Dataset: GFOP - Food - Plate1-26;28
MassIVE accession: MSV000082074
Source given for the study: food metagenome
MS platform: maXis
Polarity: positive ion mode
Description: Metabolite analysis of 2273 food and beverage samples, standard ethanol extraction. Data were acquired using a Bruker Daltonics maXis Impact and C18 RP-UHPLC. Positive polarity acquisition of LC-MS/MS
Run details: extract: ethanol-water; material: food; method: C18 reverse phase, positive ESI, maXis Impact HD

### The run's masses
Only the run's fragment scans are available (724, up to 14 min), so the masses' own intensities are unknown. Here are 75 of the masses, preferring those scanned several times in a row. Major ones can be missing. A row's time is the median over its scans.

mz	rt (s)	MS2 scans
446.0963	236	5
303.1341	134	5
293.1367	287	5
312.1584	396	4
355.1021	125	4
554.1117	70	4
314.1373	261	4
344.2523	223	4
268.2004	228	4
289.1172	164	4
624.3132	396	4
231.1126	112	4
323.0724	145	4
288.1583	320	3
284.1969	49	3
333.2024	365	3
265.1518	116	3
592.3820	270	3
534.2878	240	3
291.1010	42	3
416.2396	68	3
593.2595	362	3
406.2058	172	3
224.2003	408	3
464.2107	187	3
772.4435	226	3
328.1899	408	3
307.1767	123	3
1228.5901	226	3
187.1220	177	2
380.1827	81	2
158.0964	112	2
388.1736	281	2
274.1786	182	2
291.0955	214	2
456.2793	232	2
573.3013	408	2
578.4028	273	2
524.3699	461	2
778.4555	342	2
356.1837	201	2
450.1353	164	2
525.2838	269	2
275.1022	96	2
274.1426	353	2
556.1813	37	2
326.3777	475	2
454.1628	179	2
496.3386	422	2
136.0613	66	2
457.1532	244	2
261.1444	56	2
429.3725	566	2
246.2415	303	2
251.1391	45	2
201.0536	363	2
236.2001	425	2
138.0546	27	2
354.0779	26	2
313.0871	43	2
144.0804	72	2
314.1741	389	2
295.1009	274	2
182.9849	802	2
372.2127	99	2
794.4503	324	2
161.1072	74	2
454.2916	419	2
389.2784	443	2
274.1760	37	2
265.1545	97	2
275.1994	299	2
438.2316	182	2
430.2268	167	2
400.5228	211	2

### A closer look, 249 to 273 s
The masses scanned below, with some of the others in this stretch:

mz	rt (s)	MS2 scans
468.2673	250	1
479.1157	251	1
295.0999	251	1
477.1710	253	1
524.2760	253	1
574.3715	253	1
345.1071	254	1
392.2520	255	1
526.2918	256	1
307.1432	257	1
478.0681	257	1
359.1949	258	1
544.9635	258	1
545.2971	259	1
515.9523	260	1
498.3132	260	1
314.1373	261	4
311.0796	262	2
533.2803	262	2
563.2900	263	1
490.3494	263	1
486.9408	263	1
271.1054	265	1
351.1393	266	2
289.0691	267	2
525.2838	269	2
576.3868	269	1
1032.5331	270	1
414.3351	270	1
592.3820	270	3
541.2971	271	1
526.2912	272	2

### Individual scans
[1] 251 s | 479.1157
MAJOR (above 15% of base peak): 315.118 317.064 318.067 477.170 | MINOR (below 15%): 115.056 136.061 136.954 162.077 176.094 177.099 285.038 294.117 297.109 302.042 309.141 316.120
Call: The ion is C22H23O12+. Some main peaks are unassigned, so the spectrum may be mixed.

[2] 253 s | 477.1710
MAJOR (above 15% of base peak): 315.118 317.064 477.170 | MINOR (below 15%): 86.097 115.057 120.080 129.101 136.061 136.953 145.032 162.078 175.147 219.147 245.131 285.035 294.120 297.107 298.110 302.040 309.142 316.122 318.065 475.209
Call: Precursor loses C6H10O5 to 315.118, C6H12O6 to 297.107. By mass alone: 120.080 C8H10N+. Candidate ion formulas, none certain: C19H29N2O12+ 0.16.

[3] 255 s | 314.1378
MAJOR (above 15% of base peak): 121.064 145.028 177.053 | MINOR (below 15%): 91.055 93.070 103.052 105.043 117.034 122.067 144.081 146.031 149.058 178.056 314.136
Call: C18H19NO4, seen as [M+H]+. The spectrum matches feruloyltyramine, C(=O)(C=Cc1ccc(O)c(OC)c1)NCCc1ccc(O)cc1 (MSI level 2). Isomers are not excluded. Compound class: Phenols.
Assigned peaks:
314.136: C18H20NO4+ (precursor)
177.053: C10H9O3+ feruloyl acylium
149.058: C9H9O2+
145.028: C9H5O2+
121.064: C8H9O+
117.034: C8H5O+
93.070: C7H9+
91.055: C7H7+ benzyl/tropylium

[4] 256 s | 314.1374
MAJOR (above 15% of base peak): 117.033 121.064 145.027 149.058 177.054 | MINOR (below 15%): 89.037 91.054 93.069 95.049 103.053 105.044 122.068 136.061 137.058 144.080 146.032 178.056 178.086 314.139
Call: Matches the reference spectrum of feruloyltyramine. Formula C18H19NO4, ion [M+H]+, structure COc1cc(C=CC(=O)NCCc2ccc(O)cc2)ccc1O. Compound class: Phenols.
Assigned peaks:
314.139: C18H20NO4+ (precursor)
177.054: C10H9O3+ feruloyl acylium
149.058: C9H9O2+
145.027: C9H5O2+
121.064: C8H9O+
117.033: C8H5O+
103.053: C8H7+
95.049: C6H7O+
93.069: C7H9+
91.054: C7H7+ benzyl/tropylium
89.037: C7H5+

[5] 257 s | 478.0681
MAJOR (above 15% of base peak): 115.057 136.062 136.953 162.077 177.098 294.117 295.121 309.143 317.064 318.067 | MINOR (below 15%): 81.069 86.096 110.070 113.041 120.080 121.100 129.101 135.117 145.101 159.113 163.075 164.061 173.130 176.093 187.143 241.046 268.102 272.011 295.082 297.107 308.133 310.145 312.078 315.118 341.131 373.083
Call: By mass alone: 145.101 C11H13+, 135.117 C10H15+, 120.080 C8H10N+, 86.096 C5H12N+.

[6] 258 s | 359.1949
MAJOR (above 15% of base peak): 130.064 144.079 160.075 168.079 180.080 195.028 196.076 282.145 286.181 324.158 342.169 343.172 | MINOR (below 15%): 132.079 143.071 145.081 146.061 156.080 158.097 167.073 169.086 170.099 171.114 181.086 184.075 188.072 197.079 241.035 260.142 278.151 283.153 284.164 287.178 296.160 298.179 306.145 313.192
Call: C20H27N2O4+; most likely C20H26N2O4 as [M+H]+. No structure assigned.
Chance of each structure for C20H26N2O4 [M+H]+:
O=C(O)CCCCCCCC1NC(C(=O)O)Cc2c1[nH]c1ccccc21 (in silico), p=0.15
none of these, p=0.85
Assigned peaks:
342.169: C20H24NO4+
324.158: C20H22NO3+
306.145: C20H20NO2+
298.179: C19H24NO2+
286.181: C18H24NO2+
284.164: C18H22NO2+
282.145: C18H20NO2+
278.151: C19H20NO+
260.142: C19H18N+
196.076: C13H10NO+
184.075: C12H10NO+
180.080: C13H10N+
169.086: C9H13O3+
168.079: C12H10N+
160.075: C10H10NO+
156.080: C11H10N+
144.079: C10H10N+
132.079: C9H10N+
130.064: C9H8N+

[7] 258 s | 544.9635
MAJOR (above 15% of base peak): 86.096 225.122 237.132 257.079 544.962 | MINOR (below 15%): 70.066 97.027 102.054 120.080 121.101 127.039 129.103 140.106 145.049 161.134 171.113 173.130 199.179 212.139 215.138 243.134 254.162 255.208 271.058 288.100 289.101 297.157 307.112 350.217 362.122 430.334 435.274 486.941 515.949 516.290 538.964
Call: By mass alone: 121.101 C9H13+, 120.080 C8H10N+, 102.054 C4H8NO2+, 86.096 C5H12N+, 70.066 C4H8N+. Possible markers: 120.080 (phenylalanine immonium), 86.096 (leucine or isoleucine immonium), 70.066 (proline immonium).

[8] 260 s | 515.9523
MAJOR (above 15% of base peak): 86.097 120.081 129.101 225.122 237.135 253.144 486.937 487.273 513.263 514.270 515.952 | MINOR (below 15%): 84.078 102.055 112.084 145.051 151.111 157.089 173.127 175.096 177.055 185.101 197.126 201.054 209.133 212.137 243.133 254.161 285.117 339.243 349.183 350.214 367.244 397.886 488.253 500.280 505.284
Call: By mass alone: 120.081 C8H10N+, 102.055 C4H8NO2+, 86.097 C5H12N+. Possible markers: 120.081 (phenylalanine immonium), 86.097 (leucine or isoleucine immonium).

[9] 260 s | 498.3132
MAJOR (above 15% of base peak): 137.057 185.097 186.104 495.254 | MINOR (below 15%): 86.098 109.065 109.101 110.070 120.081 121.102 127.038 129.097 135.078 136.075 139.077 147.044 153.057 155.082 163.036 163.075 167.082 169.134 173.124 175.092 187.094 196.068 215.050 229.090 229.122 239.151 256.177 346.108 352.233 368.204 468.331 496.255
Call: By mass alone: 121.102 C9H13+, 120.081 C8H10N+, 109.101 C8H13+.

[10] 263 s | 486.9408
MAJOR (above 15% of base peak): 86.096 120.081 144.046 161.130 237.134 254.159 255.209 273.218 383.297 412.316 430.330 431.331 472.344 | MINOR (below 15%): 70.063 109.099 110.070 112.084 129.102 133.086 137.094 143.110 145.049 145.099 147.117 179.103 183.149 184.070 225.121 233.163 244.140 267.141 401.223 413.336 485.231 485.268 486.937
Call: By mass alone: 147.117 C11H15+, 120.081 C8H10N+, 86.096 C5H12N+. Possible markers: 120.081 (phenylalanine immonium), 86.096 (leucine or isoleucine immonium).

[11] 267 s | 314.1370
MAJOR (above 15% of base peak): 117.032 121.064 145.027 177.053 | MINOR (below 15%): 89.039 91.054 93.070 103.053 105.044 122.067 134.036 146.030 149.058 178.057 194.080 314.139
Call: Level 2: feruloyltyramine | C18H19NO4 | [M+H]+ | c1(OC)cc(C=CC(=O)NCCc2ccc(O)cc2)ccc1O. Belongs to Benzenoids > Phenols.
Assigned peaks:
314.139: C18H20NO4+ (precursor)
194.080: C10H12NO3+
177.053: C10H9O3+ feruloyl acylium
149.058: C9H9O2+
145.027: C9H5O2+
121.064: C8H9O+
117.032: C8H5O+
103.053: C8H7+
93.070: C7H9+
91.054: C7H7+ benzyl/tropylium
89.039: C7H5+

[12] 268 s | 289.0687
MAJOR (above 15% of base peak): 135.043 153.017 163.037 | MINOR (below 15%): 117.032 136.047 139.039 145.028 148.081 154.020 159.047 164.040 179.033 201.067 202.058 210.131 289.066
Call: Level 2: Eriodictyol | C15H12O6 | [M+H]+ | O=C1CC(c2ccc(O)c(O)c2)Oc2cc(O)cc(O)c21 Ambiguous: 3-(3,4-Dihydroxyphenyl)-1-(2,4,6-trihydroxyphenyl)prop-2-en-1-one (O=C(C=Cc1ccc(O)c(O)c1)c1c(O)cc(O)cc1O) fits too. (Phenylpropanoids and polyketides > Flavonoids).
Assigned peaks:
289.066: C15H13O6+ (precursor)
179.033: C9H7O4+
163.037: C9H7O3+
153.017: C7H5O4+
145.028: C9H5O2+
139.039: C7H7O3+
135.043: C8H7O2+
117.032: C8H5O+

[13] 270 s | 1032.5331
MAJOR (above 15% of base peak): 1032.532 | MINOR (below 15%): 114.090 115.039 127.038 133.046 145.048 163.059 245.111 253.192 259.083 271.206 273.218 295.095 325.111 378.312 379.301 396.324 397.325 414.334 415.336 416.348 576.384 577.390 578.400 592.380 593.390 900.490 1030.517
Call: C50H82NO21+; most likely C50H81NO21 as [M+H]+. No structure assigned. Likely class: Steroids and steroid derivatives.
Chance of each structure for C50H81NO21 [M+H]+:
Dehydrotomatine, CC1CCC2(NC1)OC1CC3C4CC=C5CC(OC6OC(CO)C(OC7OC(CO)C(O)C(OC8OCC(O)C(O)C8O)C7OC7OC(CO)C(O)C(O)C7O)C(O)C6O)CCC5(C)C4CCC3(C)C1C2C, p=0.29
CC1CCC2(C)C(=NC1)OC1CC3C4CCC5CC(OC6OC(CO)C(OC7OC(CO)C(O)C(OC8OCC(O)C(O)C8O)C7OC7OC(CO)C(O)C(O)C7O)C(O)C6O)CCC5(C)C4CCC3(C)C12, p=0.09
CC1CC(O)C2C(C)C3C(CC4C5CC=C6CC(OC7OC(CO)C(OC8OC(CO)C(O)C(OC9OCC(O)C(O)C9O)C8OC8OC(CO)C(O)C(O)C8O)C(O)C7O)CCC6(C)C5CCC43C)N2C1, p=0.06
none of these, p=0.56
Assigned peaks:
1032.532: C50H82NO21+ (precursor)
900.490: C45H74NO17+
592.380: C33H54NO8+
578.400: C33H56NO7+
576.384: C33H54NO7+
414.334: C27H44NO2+
396.324: C27H42NO+
378.312: C27H40N+
325.111: C12H21O10+
295.095: C18H15O4+
273.218: C19H29O+
271.206: C19H27O+
253.192: C19H25+
163.059: C6H11O5+
145.048: C6H9O4+
127.038: C6H7O3+
115.039: C5H7O3+
114.090: C6H12NO+

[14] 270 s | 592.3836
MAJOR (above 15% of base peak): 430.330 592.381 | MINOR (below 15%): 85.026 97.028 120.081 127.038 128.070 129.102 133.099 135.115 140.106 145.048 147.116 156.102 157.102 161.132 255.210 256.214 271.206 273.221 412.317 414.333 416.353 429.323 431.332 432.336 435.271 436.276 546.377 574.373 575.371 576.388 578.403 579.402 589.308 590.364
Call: C33H54NO8+; most likely C33H53NO8 as [M+H]+. No structure assigned. Likely class: Steroids and steroid derivatives.
Assigned peaks:
592.381: C33H54NO8+ (precursor)
574.373: C33H52NO7+
435.271: C25H39O6+
430.330: C27H44NO3+
416.353: C27H46NO2+
412.317: C27H42NO2+
273.221: C19H29O+
255.210: C19H27+
161.132: C12H17+
156.102: C8H14NO2+
147.116: C11H15+
145.048: C6H9O4+
140.106: C8H14NO+
128.070: C6H10NO2+

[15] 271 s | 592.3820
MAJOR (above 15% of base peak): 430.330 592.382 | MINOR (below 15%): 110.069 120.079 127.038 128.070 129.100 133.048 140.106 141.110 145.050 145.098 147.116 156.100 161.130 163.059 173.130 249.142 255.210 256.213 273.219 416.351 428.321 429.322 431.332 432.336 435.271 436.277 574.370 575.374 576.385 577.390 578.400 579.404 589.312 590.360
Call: C33H54NO8+; most likely C33H53NO8 as [M+H]+. No structure assigned. Likely class: Steroids and steroid derivatives.
Assigned peaks:
592.382: C33H54NO8+ (precursor)
574.370: C33H52NO7+
435.271: C25H39O6+
430.330: C27H44NO3+
416.351: C27H46NO2+
273.219: C19H29O+
255.210: C19H27+
156.100: C8H14NO2+
147.116: C11H15+
140.106: C8H14NO+
128.070: C6H10NO2+
127.038: C6H7O3+

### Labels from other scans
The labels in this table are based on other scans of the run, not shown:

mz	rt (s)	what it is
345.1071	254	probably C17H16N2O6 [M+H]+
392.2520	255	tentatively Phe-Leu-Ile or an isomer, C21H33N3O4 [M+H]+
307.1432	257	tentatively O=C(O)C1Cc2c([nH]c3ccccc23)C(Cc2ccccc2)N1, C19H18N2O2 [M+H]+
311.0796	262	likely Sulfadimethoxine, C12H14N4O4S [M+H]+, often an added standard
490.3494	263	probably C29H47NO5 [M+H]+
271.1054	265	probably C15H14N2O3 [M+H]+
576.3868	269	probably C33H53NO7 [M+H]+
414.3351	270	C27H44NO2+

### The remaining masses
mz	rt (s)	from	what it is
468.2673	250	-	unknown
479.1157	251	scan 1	probably C22H23O12+ (the spectrum may be mixed)
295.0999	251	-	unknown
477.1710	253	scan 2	unknown
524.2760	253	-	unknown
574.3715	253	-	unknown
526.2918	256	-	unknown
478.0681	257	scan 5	unknown
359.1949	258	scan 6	probably C20H26N2O4 [M+H]+
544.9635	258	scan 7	unknown
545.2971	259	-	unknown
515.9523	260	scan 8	unknown
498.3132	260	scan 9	unknown
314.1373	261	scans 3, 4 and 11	putatively feruloyltyramine, C18H19NO4 [M+H]+
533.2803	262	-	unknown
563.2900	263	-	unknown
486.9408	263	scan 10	unknown
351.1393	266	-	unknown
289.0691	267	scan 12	putatively Eriodictyol or an isomer, C15H12O6 [M+H]+
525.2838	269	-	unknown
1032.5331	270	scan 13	probably C50H81NO21 [M+H]+
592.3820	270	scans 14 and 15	probably C33H53NO8 [M+H]+
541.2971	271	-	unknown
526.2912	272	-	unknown